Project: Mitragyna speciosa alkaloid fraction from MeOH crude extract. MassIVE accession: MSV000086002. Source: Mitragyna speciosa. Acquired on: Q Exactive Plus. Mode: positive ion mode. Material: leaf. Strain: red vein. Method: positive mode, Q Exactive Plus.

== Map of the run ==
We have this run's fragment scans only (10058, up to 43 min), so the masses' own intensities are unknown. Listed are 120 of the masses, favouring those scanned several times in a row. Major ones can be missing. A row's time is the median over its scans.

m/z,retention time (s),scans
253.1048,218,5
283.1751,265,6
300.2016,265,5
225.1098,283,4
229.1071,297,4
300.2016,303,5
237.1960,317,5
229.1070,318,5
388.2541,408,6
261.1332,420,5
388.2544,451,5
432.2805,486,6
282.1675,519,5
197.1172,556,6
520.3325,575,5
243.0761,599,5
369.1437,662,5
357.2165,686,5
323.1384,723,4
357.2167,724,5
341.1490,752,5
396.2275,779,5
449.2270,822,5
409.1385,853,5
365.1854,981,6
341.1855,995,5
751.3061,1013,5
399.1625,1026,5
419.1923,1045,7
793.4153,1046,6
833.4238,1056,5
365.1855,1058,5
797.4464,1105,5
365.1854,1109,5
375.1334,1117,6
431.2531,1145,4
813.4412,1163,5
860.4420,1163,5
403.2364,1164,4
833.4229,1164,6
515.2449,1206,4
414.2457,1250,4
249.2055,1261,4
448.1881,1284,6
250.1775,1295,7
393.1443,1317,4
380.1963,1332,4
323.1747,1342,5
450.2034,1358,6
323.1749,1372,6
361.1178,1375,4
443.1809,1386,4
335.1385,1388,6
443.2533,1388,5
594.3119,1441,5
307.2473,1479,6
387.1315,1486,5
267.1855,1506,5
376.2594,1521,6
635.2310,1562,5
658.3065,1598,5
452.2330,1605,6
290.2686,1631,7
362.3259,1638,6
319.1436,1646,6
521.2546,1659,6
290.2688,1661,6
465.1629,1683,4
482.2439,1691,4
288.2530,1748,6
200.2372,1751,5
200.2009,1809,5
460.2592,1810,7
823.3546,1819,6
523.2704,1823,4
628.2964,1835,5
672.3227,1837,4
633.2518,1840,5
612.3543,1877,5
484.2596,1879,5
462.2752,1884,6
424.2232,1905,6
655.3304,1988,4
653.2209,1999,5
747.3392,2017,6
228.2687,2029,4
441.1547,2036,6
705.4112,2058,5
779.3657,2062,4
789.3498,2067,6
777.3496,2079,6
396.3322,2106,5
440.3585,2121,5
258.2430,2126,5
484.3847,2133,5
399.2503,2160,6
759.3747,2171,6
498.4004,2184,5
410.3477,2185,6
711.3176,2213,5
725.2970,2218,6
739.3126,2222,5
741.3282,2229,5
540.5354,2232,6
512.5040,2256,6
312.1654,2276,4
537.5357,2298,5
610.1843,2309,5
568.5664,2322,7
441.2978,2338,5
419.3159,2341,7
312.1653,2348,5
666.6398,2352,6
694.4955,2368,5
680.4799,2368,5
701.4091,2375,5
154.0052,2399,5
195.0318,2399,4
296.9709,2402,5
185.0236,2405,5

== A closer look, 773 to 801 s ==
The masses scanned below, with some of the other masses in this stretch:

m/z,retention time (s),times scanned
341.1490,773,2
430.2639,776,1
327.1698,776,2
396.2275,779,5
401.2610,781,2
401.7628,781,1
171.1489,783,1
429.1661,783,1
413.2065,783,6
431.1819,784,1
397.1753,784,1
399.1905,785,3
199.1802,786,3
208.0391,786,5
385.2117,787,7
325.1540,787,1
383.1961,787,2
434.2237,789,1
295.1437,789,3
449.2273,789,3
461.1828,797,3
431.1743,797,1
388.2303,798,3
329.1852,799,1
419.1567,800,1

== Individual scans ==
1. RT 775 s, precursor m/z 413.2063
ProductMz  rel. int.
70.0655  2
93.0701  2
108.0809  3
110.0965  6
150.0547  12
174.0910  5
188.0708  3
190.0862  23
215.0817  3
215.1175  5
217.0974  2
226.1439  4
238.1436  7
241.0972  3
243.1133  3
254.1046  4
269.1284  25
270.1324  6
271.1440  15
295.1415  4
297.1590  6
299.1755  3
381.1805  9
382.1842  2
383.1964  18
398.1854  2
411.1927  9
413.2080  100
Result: C23H29N2O5+; most likely C23H28N2O5 as [M+H]+. No structure assigned. Estimated probability 0.94.
Peak assignments:
- 413.2080 C23H29N2O5+ (precursor)
- 383.1964 C22H27N2O4+ (loss of CH2O)
- 381.1805 C22H25N2O4+ (loss of CH4O)
- 299.1755 C18H23N2O2+ (loss of C5H6O3)
- 297.1590 C18H21N2O2+ (loss of C5H8O3)
- 295.1415 C15H21NO5+•
- 271.1440 C16H19N2O2+ (loss of C7H10O3)
- 269.1284 C16H17N2O2+ (loss of C7H12O3)
- 254.1046 C15H14N2O2+•
- 243.1133 C14H15N2O2+ (loss of C9H14O3)
- 241.0972 C14H13N2O2+ (loss of C9H16O3)
- 238.1436 C13H20NO3+ (loss of C10H9NO2)
- 226.1439 C12H20NO3+ (loss of C11H9NO2)
- 217.0974 C12H13N2O2+ (loss of C11H16O3)
- 215.1175 C13H15N2O+ (loss of C10H14O4)
- 215.0817 C12H11N2O2+ (loss of C11H18O3)
- 190.0862 C11H12NO2+
- 188.0708 C11H10NO2+
- 174.0910 C11H12NO+
- 150.0547 C8H8NO2+
- 110.0965 C7H12N+
- 108.0809 C7H10N+
- 93.0701 C7H9+
- 70.0655 C4H8N+

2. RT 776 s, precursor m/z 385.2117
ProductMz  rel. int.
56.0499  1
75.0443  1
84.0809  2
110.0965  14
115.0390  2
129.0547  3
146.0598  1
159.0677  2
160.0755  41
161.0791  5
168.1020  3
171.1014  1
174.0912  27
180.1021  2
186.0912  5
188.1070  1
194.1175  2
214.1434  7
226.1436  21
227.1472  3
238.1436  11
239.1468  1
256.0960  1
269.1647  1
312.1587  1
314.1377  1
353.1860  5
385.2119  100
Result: Composition C22H29N2O4+; not identified further. Estimated probability 1.00.
Peak assignments:
- 385.2119 C22H29N2O4+ (precursor)
- 353.1860 C21H25N2O3+ (loss of CH4O)
- 238.1436 C13H20NO3+ (loss of C9H9NO)
- 226.1436 C12H20NO3+ (loss of C10H9NO)
- 214.1434 C11H20NO3+ (loss of C11H9NO)
- 194.1175 C11H16NO2+ (loss of C11H13NO2)
- 186.0912 C12H12NO+ (loss of C10H17NO3)
- 174.0912 C11H12NO+
- 168.1020 C9H14NO2+
- 160.0755 C10H10NO+
- 129.0547 C6H9O3+
- 110.0965 C7H12N+

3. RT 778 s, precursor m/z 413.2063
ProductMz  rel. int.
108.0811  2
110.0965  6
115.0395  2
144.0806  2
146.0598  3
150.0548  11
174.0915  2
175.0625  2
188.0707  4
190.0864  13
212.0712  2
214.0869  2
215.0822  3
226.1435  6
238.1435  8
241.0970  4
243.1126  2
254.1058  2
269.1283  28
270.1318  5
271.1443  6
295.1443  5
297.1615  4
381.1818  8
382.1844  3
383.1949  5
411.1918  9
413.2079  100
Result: C23H29N2O5+; most likely C23H28N2O5 as [M+H]+. No structure assigned. Estimated probability 0.95.
Peak assignments:
- 413.2079 C23H29N2O5+ (precursor)
- 383.1949 C22H27N2O4+ (loss of CH2O)
- 381.1818 C22H25N2O4+ (loss of CH4O)
- 297.1615 C18H21N2O2+ (loss of C5H8O3)
- 295.1443 C18H19N2O2+ (loss of C5H10O3)
- 271.1443 C16H19N2O2+ (loss of C7H10O3)
- 269.1283 C16H17N2O2+ (loss of C7H12O3)
- 243.1126 C14H15N2O2+ (loss of C9H14O3)
- 241.0970 C14H13N2O2+ (loss of C9H16O3)
- 238.1435 C13H20NO3+ (loss of C10H9NO2)
- 226.1435 C12H20NO3+ (loss of C11H9NO2)
- 215.0822 C12H11N2O2+ (loss of C11H18O3)
- 214.0869 C13H12NO2+ (loss of C10H17NO3)
- 212.0712 C13H10NO2+
- 190.0864 C11H12NO2+
- 188.0707 C11H10NO2+
- 174.0915 C11H12NO+
- 150.0548 C8H8NO2+
- 146.0598 C9H8NO+
- 144.0806 C10H10N+
- 115.0395 C5H7O3+
- 110.0965 C7H12N+
- 108.0811 C7H10N+

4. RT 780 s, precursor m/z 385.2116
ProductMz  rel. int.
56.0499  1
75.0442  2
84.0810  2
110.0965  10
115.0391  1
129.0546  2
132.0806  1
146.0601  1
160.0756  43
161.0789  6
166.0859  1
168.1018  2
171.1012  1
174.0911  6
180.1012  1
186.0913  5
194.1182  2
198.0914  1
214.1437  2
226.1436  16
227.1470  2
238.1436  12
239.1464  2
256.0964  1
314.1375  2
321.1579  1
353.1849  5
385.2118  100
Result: Composition C22H29N2O4+; not identified further. Estimated probability 1.00.
Peak assignments:
- 385.2118 C22H29N2O4+ (precursor)
- 353.1849 C21H25N2O3+ (loss of CH4O)
- 238.1436 C13H20NO3+ (loss of C9H9NO)
- 226.1436 C12H20NO3+ (loss of C10H9NO)
- 194.1182 C11H16NO2+ (loss of C11H13NO2)
- 186.0913 C12H12NO+ (loss of C10H17NO3)
- 174.0911 C11H12NO+
- 168.1018 C9H14NO2+
- 160.0756 C10H10NO+
- 129.0546 C6H9O3+
- 110.0965 C7H12N+

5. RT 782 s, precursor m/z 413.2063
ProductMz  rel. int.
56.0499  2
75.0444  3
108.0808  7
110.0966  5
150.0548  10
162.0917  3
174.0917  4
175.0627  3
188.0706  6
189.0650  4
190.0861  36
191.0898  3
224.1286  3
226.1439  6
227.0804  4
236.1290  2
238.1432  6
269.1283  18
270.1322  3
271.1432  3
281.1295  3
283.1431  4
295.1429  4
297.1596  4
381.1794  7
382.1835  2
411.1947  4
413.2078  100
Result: Composition C23H29N2O5+; not identified further. Estimated probability 0.97.
Peak assignments:
- 413.2078 C23H29N2O5+ (precursor)
- 381.1794 C22H25N2O4+ (loss of CH4O)
- 297.1596 C18H21N2O2+ (loss of C5H8O3)
- 295.1429 C18H19N2O2+ (loss of C5H10O3)
- 283.1431 C17H19N2O2+ (loss of C6H10O3)
- 281.1295 C17H17N2O2+ (loss of C6H12O3)
- 271.1432 C16H19N2O2+ (loss of C7H10O3)
- 269.1283 C16H17N2O2+ (loss of C7H12O3)
- 238.1432 C13H20NO3+ (loss of C10H9NO2)
- 236.1290 C13H18NO3+ (loss of C10H11NO2)
- 227.0804 C13H11N2O2+ (loss of C10H18O3)
- 226.1439 C12H20NO3+ (loss of C11H9NO2)
- 224.1286 C12H18NO3+ (loss of C11H11NO2)
- 190.0861 C11H12NO2+
- 189.0650 C10H9N2O2+
- 188.0706 C11H10NO2+
- 174.0917 C11H12NO+
- 162.0917 C10H12NO+
- 150.0548 C8H8NO2+
- 110.0966 C7H12N+
- 108.0808 C7H10N+
- 75.0444 C3H7O2+
- 56.0499 C3H6N+

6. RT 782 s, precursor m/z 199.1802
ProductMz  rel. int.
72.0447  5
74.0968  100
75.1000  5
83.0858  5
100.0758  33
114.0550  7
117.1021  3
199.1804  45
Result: C11H23N2O+; most likely C11H22N2O as [M+H]+. No structure assigned. Estimated probability 0.95. Class: Organic carbonic acids and derivatives.
Peak assignments:
- 199.1804 C11H23N2O+ (precursor)
- 100.0758 C5H10NO+ (loss of C6H13N)
- 83.0858 C6H11+ (loss of C5H12N2O)
- 74.0968 C4H12N+ (loss of C7H11NO)
- 72.0447 C3H6NO+ (loss of C8H17N)
Possible structures for C11H22N2O [M+H]+ (probability):
- 3-cyclohexyl-1,1-diethylurea, CCN(CC)C(=O)NC1CCCCC1: 0.20
- something else: 0.80

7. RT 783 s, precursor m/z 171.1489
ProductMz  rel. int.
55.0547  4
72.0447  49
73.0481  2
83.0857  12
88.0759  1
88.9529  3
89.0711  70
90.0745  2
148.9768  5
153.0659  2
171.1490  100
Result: C9H19N2O+; most likely C9H18N2O as [M+H]+. No structure assigned. Estimated probability 0.89.
Peak assignments:
- 171.1490 C9H19N2O+ (precursor)
- 89.0711 C3H9N2O+ (loss of C6H10)
- 83.0857 C6H11+ (loss of C3H8N2O)
- 72.0447 C3H6NO+ (loss of C6H13N)
- 55.0547 C4H7+ (loss of C5H12N2O)
Possible structures for C9H18N2O [M+H]+ (probability):
- 3-Cyclohexyl-1,1-dimethylurea, CN(C)C(=O)NC1CCCCC1: 0.14
- something else: 0.86

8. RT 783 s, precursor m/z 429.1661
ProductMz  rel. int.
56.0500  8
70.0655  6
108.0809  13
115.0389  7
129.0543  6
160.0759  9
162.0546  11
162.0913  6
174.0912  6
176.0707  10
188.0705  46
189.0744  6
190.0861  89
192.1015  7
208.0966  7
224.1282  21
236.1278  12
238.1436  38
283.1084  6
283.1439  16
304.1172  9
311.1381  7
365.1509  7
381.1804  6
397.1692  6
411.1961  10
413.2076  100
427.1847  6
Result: Small ions: 115.0389 C5H7O3+, 108.0809 C7H10N+, 70.0655 C4H8N+, 56.0500 C3H6N+.

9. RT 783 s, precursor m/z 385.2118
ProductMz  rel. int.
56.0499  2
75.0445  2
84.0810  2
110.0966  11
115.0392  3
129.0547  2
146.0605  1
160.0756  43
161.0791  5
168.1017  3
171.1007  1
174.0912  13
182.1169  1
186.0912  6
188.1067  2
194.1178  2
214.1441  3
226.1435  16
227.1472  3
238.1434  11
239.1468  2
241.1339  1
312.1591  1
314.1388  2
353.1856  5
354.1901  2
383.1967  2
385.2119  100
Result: Composition C22H29N2O4+; not identified further. Estimated probability 1.00.
Peak assignments:
- 385.2119 C22H29N2O4+ (precursor)
- 353.1856 C21H25N2O3+ (loss of CH4O)
- 238.1434 C13H20NO3+ (loss of C9H9NO)
- 226.1435 C12H20NO3+ (loss of C10H9NO)
- 214.1441 C11H20NO3+ (loss of C11H9NO)
- 186.0912 C12H12NO+ (loss of C10H17NO3)
- 174.0912 C11H12NO+
- 168.1017 C9H14NO2+
- 160.0756 C10H10NO+
- 129.0547 C6H9O3+
- 115.0392 C5H7O3+
- 110.0966 C7H12N+
- 56.0499 C3H6N+

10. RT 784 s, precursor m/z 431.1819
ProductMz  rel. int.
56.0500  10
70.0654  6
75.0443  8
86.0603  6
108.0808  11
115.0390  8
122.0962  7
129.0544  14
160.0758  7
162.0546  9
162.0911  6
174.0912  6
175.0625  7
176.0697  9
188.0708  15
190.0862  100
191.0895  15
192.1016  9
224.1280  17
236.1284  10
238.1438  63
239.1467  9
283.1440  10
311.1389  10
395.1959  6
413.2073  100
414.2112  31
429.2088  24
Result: Small ions: 122.0962 C8H12N+, 115.0390 C5H7O3+, 108.0808 C7H10N+, 86.0603 C4H8NO+, 75.0443 C3H7O2+, 70.0654 C4H8N+, 56.0500 C3H6N+.

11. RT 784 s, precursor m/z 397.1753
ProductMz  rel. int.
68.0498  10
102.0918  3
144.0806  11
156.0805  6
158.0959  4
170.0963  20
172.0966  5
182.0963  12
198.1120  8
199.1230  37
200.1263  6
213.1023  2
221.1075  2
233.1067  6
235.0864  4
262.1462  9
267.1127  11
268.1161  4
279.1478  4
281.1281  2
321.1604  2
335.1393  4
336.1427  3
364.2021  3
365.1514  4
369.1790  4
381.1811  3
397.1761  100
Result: C22H25N2O5+; most likely C22H24N2O5 as [M+H]+. No structure assigned. Estimated probability 0.82.
Peak assignments:
- 397.1761 C22H25N2O5+ (precursor)
- 369.1790 C21H25N2O4+ (loss of CO)
- 365.1514 C21H21N2O4+ (loss of CH4O)
- 335.1393 C20H19N2O3+ (loss of C2H6O2)
- 321.1604 C20H21N2O2+ (loss of C2H4O3)
- 281.1281 C17H17N2O2+ (loss of C5H8O3)
- 279.1478 C18H19N2O+ (loss of C4H6O4)
- 267.1127 C16H15N2O2+ (loss of C6H10O3)
- 262.1462 C18H18N2+•
- 235.0864 C15H11N2O+ (loss of C7H14O4)
- 233.1067 C16H13N2+ (loss of C6H12O5)
- 221.1075 C15H13N2+ (loss of C7H12O5)
- 213.1023 C13H13N2O+ (loss of C9H12O4)
- 199.1230 C13H15N2+ (loss of C9H10O5)
- 198.1120 C10H16NO3+ (loss of C12H9NO2)
- 182.0963 C13H12N+
- 172.0966 C8H14NO3+
- 170.0963 C12H12N+
- 158.0959 C11H12N+
- 156.0805 C11H10N+
- 144.0806 C10H10N+
- 102.0918 C5H12NO+
- 68.0498 C4H6N+

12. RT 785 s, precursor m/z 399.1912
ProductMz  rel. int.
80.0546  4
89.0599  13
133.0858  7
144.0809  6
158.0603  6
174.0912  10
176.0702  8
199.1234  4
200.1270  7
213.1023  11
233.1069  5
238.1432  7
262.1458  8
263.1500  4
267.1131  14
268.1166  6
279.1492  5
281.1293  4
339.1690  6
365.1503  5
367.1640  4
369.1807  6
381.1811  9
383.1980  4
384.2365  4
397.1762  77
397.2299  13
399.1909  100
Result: C22H27N2O5+; most likely C22H26N2O5 as [M+H]+. No structure assigned.

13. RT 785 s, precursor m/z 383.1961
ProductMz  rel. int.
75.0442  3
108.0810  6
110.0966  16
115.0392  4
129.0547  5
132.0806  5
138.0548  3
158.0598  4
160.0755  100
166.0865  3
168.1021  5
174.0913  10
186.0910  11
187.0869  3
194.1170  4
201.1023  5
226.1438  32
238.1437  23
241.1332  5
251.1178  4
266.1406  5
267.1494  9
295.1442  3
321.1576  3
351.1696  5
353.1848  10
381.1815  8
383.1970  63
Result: C22H27N2O4+; most likely C22H26N2O4 as [M+H]+. No structure assigned. Estimated probability 0.88.
Peak assignments:
- 383.1970 C22H27N2O4+ (precursor)
- 353.1848 C21H25N2O3+ (loss of CH2O)
- 351.1696 C21H23N2O3+ (loss of CH4O)
- 267.1494 C17H19N2O+ (loss of C5H8O3)
- 241.1332 C15H17N2O+ (loss of C7H10O3)
- 238.1437 C13H20NO3+ (loss of C9H7NO)
- 226.1438 C12H20NO3+ (loss of C10H7NO)
- 201.1023 C12H13N2O+ (loss of C10H14O3)
- 194.1170 C11H16NO2+ (loss of C11H11NO2)
- 186.0910 C12H12NO+ (loss of C10H15NO3)
- 174.0913 C11H12NO+
- 168.1021 C9H14NO2+
- 160.0755 C10H10NO+
- 132.0806 C9H10N+
- 129.0547 C6H9O3+
- 115.0392 C5H7O3+
- 110.0966 C7H12N+
- 108.0810 C7H10N+

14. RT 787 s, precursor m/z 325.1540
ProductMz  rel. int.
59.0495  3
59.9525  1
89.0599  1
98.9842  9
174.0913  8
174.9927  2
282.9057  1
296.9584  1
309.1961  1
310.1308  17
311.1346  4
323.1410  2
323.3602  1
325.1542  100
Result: Small ions: 89.0599 C4H9O2+, 59.0495 C3H7O+.

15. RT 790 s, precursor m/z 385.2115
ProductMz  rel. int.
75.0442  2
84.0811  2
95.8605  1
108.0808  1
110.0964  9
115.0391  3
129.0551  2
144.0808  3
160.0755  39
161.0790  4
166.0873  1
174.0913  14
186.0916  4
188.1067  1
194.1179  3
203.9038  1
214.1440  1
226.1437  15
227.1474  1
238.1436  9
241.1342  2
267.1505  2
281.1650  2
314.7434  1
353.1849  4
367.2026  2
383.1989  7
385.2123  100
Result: Composition C22H29N2O4+; not identified further. Estimated probability 1.00.
Peak assignments:
- 385.2123 C22H29N2O4+ (precursor)
- 367.2026 C22H27N2O3+ (loss of H2O)
- 353.1849 C21H25N2O3+ (loss of CH4O)
- 281.1650 C18H21N2O+ (loss of C4H8O3)
- 267.1505 C17H19N2O+ (loss of C5H10O3)
- 241.1342 C15H17N2O+ (loss of C7H12O3)
- 238.1436 C13H20NO3+ (loss of C9H9NO)
- 226.1437 C12H20NO3+ (loss of C10H9NO)
- 194.1179 C11H16NO2+ (loss of C11H13NO2)
- 186.0916 C12H12NO+ (loss of C10H17NO3)
- 174.0913 C11H12NO+
- 160.0755 C10H10NO+
- 144.0808 C10H10N+
- 129.0551 C6H9O3+
- 115.0391 C5H7O3+
- 110.0964 C7H12N+
- 84.0811 C5H10N+
- 75.0442 C3H7O2+

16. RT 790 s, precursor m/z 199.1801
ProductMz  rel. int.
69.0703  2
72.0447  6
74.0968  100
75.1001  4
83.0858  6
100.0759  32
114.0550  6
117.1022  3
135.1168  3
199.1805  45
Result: C11H23N2O+; most likely C11H22N2O as [M+H]+. No structure assigned. Estimated probability 0.94.
Peak assignments:
- 199.1805 C11H23N2O+ (precursor)
- 100.0759 C5H10NO+ (loss of C6H13N)
- 83.0858 C6H11+ (loss of C5H12N2O)
- 74.0968 C4H12N+ (loss of C7H11NO)
- 72.0447 C3H6NO+ (loss of C8H17N)
Possible structures for C11H22N2O [M+H]+ (probability):
- 3-cyclohexyl-1,1-diethylurea, CCN(CC)C(=O)NC1CCCCC1: 0.20
- something else: 0.80

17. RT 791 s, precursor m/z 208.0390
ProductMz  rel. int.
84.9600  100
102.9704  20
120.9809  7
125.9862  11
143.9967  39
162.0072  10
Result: Probably not a sample metabolite as such: calcium adduct ion, CaC7H10N3O2+. Estimated probability 0.80.

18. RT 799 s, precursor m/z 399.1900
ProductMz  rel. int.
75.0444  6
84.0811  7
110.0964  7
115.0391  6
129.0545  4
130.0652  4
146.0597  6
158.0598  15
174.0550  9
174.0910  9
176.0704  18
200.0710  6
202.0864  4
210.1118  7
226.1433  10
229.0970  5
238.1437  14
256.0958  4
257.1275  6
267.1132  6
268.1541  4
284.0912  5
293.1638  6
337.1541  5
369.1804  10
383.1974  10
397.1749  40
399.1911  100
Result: Best ion formula, uncertain: C22H27N2O5+. May be an in-source fragment. Estimated probability 0.69.
Peak assignments:
- 399.1911 C22H27N2O5+ (precursor)
- 369.1804 C21H25N2O4+ (loss of CH2O)
- 337.1541 C20H21N2O3+ (loss of C2H6O2)
- 293.1638 C19H21N2O+ (loss of C3H6O4)
- 284.0912 C16H14NO4+ (loss of C6H13NO)
- 268.1541 C14H22NO4+ (loss of C8H5NO)
- 267.1132 C16H15N2O2+ (loss of C6H12O3)
- 257.1275 C15H17N2O2+ (loss of C7H10O3)
- 256.0958 C15H14NO3+ (loss of C7H13NO2)
- 238.1437 C13H20NO3+ (loss of C9H7NO2)
- 229.0970 C13H13N2O2+ (loss of C9H14O3)
- 226.1433 C12H20NO3+ (loss of C10H7NO2)
- 210.1118 C11H16NO3+ (loss of C11H11NO2)
- 202.0864 C12H12NO2+ (loss of C10H15NO3)
- 200.0710 C12H10NO2+ (loss of C10H17NO3)
- 176.0704 C10H10NO2+
- 174.0910 C11H12NO+
- 174.0550 C10H8NO2+
- 158.0598 C10H8NO+
- 146.0597 C9H8NO+
- 130.0652 C9H8N+
- 129.0545 C6H9O3+
- 115.0391 C5H7O3+
- 110.0964 C7H12N+
- 84.0811 C5H10N+
- 75.0444 C3H7O2+

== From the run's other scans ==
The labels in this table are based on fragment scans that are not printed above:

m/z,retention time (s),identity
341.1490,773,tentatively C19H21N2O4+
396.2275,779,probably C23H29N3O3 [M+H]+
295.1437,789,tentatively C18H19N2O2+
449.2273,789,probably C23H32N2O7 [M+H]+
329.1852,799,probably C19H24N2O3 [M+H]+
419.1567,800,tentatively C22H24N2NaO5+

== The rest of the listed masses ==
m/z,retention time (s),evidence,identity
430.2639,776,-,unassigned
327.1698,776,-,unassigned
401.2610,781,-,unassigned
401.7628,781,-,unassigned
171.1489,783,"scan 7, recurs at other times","probably C9H18N2O [M+H]+ (perhaps background, or a peak's tail)"
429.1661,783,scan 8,unassigned
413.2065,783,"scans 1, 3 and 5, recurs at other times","probably C23H28N2O5 [M+H]+ (perhaps background, or a peak's tail)"
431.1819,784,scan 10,unassigned
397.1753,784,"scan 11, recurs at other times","probably C22H24N2O5 [M+H]+ (perhaps background, or a peak's tail)"
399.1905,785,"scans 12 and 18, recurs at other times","probably C22H26N2O5 [M+H]+ (perhaps background, or a peak's tail)"
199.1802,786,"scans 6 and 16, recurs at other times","probably C11H22N2O [M+H]+ (perhaps background, or a peak's tail)"
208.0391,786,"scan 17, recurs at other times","probably a calcium adduct ion (perhaps background, or a peak's tail)"
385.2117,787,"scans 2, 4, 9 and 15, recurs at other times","C22H29N2O4+ (perhaps background, or a peak's tail)"
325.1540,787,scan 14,unassigned
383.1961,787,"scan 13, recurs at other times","probably C22H26N2O4 [M+H]+ (perhaps background, or a peak's tail)"
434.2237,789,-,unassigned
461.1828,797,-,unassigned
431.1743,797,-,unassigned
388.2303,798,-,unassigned